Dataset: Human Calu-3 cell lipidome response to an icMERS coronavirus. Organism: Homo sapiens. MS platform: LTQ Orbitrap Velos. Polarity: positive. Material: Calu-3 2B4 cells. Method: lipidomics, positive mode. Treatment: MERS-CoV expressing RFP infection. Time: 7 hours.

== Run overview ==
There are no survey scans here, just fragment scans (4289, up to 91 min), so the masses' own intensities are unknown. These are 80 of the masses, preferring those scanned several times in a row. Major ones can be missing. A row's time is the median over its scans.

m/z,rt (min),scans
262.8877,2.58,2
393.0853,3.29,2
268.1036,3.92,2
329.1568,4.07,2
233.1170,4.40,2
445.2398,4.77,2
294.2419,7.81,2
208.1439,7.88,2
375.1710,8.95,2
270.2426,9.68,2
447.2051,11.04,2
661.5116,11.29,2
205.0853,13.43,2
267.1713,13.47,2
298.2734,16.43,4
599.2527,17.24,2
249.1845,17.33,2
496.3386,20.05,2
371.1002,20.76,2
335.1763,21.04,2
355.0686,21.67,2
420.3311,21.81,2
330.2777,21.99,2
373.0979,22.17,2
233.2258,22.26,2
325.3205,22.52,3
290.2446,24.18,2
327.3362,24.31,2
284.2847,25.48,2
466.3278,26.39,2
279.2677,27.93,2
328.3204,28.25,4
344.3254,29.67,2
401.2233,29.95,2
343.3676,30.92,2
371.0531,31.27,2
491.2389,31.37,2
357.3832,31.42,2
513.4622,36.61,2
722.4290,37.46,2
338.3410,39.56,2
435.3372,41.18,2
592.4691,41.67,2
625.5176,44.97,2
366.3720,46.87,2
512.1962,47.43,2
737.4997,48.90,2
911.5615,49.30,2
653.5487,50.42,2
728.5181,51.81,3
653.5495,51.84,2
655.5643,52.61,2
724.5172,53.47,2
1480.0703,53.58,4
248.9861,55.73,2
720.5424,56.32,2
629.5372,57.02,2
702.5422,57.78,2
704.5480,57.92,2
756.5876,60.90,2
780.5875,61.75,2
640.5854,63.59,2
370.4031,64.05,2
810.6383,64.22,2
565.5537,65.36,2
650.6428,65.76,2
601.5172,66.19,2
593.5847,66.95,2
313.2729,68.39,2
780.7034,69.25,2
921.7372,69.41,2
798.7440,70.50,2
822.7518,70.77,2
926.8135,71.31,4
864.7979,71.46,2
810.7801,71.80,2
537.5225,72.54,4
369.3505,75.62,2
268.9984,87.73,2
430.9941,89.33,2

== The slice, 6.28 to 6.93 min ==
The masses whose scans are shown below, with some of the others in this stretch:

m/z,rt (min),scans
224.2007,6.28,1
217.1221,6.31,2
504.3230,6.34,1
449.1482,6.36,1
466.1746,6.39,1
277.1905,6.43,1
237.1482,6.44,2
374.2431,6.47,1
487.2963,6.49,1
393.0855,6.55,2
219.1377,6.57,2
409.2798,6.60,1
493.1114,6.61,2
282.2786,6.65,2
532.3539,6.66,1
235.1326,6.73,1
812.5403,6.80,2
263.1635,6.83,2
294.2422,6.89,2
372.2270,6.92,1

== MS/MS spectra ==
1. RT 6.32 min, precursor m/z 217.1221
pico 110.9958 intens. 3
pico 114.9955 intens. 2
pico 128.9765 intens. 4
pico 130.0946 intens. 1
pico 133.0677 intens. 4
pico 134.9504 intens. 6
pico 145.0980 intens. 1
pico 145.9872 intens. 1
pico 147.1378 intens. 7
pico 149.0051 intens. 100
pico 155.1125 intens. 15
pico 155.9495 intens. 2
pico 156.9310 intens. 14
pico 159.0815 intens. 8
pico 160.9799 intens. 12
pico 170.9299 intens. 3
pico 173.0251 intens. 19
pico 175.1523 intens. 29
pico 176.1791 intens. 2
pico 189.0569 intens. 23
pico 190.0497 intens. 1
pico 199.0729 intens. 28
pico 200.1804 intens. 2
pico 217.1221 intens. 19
The ion is C14H17O2+. A better scan would help confirm this. Some main peaks are unassigned, so the spectrum may be mixed.

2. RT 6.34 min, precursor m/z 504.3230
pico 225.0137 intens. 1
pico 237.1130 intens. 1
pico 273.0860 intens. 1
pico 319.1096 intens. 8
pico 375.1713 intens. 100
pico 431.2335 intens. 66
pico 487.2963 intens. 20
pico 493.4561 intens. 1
Ion formula probably C29H47NO4P+. Estimated probability 0.59.
Peak assignments:
- 487.2963: C29H44O4P+
- 431.2335: C25H36O4P+
- 375.1713: C21H28O4P+
- 319.1096: C17H20O4P+
Structure candidates for C29H43O4P [M+NH4]+, most likely first:
- CC(C)(C)c1cc2c(c(C(C)(C)C)c1)OP(=O)(O)Oc1c(cc(C(C)(C)C)cc1C(C)(C)C)C2 (0.47)
- something else (0.53)

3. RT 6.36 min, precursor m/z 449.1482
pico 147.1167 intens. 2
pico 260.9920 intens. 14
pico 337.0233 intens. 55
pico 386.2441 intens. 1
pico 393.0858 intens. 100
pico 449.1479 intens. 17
Ion formula probably C19H31O8P2+. A better scan would help confirm this. Estimated probability 0.70.
Peak assignments:
- 449.1479: precursor
- 393.0858: C15H23O8P2+
- 337.0233: C11H15O8P2+
- 260.9920: C5H11O8P2+
Structure candidates for C19H30O8P2 [M+H]+, most likely first:
- CC(C)(C)c1ccc(OP2(=O)OCC3(COP(=O)(O)OC3)CO2)c(C(C)(C)C)c1 (0.32)
- something else (0.68)

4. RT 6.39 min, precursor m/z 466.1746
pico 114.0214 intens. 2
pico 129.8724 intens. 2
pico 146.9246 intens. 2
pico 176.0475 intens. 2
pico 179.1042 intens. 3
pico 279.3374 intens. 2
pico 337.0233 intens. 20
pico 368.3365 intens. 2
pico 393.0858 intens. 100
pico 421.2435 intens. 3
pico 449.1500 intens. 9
Candidate ion formulas, none certain: C28H24N3O4+, score 0.84. Under C28H24N3O4+: peaks explained: 449.1500 C28H21N2O4+, 393.0858 C24H13N2O4+.

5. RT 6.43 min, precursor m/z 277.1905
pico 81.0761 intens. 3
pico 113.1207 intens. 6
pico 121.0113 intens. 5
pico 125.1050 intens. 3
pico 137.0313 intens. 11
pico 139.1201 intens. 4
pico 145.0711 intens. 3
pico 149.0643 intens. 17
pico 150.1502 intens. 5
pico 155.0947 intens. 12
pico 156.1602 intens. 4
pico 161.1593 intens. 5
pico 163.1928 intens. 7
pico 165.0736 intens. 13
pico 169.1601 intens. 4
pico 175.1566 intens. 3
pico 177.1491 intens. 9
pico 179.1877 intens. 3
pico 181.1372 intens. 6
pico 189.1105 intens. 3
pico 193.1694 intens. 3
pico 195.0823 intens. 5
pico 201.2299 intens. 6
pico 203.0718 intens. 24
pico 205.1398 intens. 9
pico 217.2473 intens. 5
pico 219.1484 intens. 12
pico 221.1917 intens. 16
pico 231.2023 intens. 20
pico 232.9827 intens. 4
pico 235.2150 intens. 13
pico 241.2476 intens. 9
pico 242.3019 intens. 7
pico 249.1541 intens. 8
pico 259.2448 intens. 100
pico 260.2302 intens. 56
Ion formula probably C16H25N2O2+. A better scan would help confirm this.

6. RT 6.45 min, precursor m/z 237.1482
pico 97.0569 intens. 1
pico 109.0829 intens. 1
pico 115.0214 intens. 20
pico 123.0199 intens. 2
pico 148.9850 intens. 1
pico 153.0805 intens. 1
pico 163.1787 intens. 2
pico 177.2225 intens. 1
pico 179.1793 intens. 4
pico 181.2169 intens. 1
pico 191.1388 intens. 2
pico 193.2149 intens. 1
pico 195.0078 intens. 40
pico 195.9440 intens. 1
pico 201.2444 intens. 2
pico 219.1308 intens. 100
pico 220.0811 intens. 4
The ion is C14H21O3+. A better scan would help confirm this. Some main peaks are unassigned, so the spectrum may be mixed.

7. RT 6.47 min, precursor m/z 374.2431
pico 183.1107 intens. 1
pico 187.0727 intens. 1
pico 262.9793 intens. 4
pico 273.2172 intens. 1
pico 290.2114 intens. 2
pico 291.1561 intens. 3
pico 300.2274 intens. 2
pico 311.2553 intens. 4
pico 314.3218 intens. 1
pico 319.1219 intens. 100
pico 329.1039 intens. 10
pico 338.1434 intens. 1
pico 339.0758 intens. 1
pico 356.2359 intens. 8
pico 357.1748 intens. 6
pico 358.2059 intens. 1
Ion formula probably C21H32N3O3+. Another ion of the same compound would help confirm this. Some main peaks are unassigned, so the spectrum may be mixed.

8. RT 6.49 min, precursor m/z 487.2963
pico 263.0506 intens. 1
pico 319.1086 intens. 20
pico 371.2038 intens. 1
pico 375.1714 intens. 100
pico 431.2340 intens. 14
Tentatively CC(C)(C)c1cc2c(c(C(C)(C)C)c1)OP(=O)(O)Oc1c(cc(C(C)(C)C)cc1C(C)(C)C)C2 (C29H43O4P, [M+H]+). Estimated probability 0.54. Likely class: Organic phosphoric acids and derivatives.
Peak assignments:
- 431.2340: C25H36O4P+
- 375.1714: C21H28O4P+
- 319.1086: C17H20O4P+
Structure candidates for C29H43O4P [M+H]+, most likely first:
- CC(C)(C)c1cc2c(c(C(C)(C)C)c1)OP(=O)(O)Oc1c(cc(C(C)(C)C)cc1C(C)(C)C)C2 (0.54)
- CC(C)(C)c1ccc2c(C(C)(C)C)c1Cc1c(C(C)(C)C)ccc(c1C(C)(C)C)OP(=O)(O)O2 (0.04)
- COP1(=O)Oc2c(cc(C(C)(C)C)cc2C(C)(C)C)-c2cc(C(C)(C)C)cc(C(C)(C)C)c2O1 (0.04)
- CC(C)(C)c1cc2c(c(C(C)(C)C)c1)Cc1c(cc(C(C)(C)C)cc1C(C)(C)C)OP(=O)(O)O2 (0.04)
- something else (0.34)

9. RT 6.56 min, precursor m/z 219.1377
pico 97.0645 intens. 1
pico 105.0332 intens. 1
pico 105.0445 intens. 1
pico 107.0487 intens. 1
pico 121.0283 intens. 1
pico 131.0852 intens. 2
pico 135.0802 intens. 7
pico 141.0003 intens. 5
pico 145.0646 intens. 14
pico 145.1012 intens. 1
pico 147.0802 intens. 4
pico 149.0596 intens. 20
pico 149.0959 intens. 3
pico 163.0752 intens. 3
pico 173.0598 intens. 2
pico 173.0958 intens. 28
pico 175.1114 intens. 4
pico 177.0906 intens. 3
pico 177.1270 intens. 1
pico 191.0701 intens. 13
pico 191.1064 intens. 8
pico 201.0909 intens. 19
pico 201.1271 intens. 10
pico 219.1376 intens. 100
Ion C14H19O2+, likely [M+H]+ of C14H18O2; structure open. Estimated probability 0.86.
Peak assignments:
- 219.1376: precursor
- 201.1271: C14H17O+
- 191.1064: C12H15O2+
- 177.0906: C11H13O2+
- 175.1114: C12H15O+
- 173.0958: C12H13O+
- 163.0752: C10H11O2+
- 149.0959: C10H13O+
- 149.0596: C9H9O2+
- 147.0802: C10H11O+
- 145.0646: C10H9O+
- 135.0802: C9H11O+
- 131.0852: C10H11+

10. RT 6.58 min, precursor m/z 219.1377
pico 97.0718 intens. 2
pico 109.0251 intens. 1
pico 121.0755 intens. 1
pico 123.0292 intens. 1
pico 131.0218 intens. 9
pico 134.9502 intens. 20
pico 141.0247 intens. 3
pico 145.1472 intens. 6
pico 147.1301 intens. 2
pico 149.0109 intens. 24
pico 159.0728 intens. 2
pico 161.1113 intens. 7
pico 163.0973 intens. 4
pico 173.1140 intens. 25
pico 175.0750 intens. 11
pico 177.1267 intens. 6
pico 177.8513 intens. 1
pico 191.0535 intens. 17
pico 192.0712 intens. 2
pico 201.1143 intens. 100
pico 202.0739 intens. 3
The ion is C14H19O2+. A better scan would help confirm this. Some main peaks are unassigned, so the spectrum may be mixed.

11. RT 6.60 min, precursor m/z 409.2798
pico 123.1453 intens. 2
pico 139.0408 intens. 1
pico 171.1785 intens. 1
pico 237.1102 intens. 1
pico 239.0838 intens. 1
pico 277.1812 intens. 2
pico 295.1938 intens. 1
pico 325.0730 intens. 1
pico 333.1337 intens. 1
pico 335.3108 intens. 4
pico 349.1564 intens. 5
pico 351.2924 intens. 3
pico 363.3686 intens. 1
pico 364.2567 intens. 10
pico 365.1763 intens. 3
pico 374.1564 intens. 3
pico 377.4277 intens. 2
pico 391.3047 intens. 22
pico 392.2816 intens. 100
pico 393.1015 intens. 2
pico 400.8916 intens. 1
Ion formula probably C21H37N4O4+. Another ion of the same compound would help confirm this.

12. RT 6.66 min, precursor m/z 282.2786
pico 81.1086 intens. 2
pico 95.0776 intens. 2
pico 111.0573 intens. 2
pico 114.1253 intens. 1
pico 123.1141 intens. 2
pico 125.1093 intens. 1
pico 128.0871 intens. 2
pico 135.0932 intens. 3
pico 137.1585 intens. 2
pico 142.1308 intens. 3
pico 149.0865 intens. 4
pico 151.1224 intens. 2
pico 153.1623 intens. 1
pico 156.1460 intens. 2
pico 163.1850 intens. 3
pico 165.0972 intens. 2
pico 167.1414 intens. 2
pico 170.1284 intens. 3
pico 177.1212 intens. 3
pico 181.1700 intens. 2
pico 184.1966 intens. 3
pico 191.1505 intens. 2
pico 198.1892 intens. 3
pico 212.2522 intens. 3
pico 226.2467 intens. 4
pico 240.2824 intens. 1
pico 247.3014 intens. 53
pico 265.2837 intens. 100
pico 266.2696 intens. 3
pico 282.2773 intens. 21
Ion formula probably C18H36NO+. Some main peaks are unassigned, so the spectrum may be mixed.

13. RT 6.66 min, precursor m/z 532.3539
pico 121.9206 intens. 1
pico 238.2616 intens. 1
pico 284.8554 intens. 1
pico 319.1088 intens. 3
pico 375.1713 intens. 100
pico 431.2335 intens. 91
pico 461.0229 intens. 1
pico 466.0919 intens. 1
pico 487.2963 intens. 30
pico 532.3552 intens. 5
Losses from the precursor: C2H7N to 487.2963. Candidate ion formulas, none certain: C31H51NO4P+, score 0.22.

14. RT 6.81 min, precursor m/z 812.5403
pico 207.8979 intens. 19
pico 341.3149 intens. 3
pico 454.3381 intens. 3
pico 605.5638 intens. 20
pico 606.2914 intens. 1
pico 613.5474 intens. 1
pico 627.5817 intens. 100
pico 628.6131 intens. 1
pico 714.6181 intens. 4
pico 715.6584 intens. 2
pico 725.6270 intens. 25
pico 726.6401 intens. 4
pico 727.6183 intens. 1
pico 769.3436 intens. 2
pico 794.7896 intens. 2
Ion formula probably C44H79NO10P+. A better scan would help confirm this.

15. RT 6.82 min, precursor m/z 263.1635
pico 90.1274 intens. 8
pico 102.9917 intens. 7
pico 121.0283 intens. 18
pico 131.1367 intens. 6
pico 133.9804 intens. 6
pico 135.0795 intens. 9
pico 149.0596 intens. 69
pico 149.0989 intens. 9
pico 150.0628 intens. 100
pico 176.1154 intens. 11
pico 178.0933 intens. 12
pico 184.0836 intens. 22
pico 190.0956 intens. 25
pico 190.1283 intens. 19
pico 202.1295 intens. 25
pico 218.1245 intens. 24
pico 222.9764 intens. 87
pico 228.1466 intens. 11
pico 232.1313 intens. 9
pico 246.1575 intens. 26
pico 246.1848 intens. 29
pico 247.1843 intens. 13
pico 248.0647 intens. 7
Ion formula probably C16H23O3+. Some main peaks are unassigned, so the spectrum may be mixed.

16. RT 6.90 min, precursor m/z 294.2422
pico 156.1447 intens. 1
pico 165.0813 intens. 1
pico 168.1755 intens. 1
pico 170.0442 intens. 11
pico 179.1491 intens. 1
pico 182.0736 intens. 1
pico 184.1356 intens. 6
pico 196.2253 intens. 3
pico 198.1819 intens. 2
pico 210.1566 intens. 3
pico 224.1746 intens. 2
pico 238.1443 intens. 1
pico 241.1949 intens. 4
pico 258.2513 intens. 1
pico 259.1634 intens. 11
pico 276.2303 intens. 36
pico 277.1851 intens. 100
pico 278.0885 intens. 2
The ion is C18H32NO2+. A better scan would help confirm this. Some main peaks are unassigned, so the spectrum may be mixed.

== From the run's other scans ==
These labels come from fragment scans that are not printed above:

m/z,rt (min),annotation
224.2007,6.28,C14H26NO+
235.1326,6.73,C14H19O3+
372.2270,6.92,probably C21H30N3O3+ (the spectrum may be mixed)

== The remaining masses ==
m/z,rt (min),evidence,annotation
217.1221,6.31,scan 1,probably C14H17O2+ (the spectrum may be mixed)
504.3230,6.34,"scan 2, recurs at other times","tentatively C29H47NO4P+ (perhaps background, or a peak's tail)"
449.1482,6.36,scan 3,tentatively C19H31O8P2+
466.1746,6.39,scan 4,not assigned
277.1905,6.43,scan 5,tentatively C16H25N2O2+
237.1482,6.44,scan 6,probably C14H21O3+ (the spectrum may be mixed)
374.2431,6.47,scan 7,tentatively C21H32N3O3+ (the spectrum may be mixed)
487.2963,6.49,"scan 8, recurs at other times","tentatively CC(C)(C)c1cc2c(c(C(C)(C)C)c1)OP(=O)(O)Oc1c(cc(C(C)(C)C)cc1C(C)(C)C)C2, C29H43O4P [M+H]+, usually a lab contaminant (perhaps background, or a peak's tail)"
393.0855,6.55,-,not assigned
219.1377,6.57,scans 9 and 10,probably C14H18O2 [M+H]+
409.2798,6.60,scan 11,tentatively C21H37N4O4+
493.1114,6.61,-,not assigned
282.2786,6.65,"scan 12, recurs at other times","tentatively C18H36NO+ (the spectrum may be mixed) (perhaps background, or a peak's tail)"
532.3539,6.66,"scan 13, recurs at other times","not assigned (perhaps background, or a peak's tail)"
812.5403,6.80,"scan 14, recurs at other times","tentatively C44H79NO10P+ (perhaps background, or a peak's tail)"
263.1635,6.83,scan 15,tentatively C16H23O3+ (the spectrum may be mixed)
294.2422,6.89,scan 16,probably C18H32NO2+ (the spectrum may be mixed)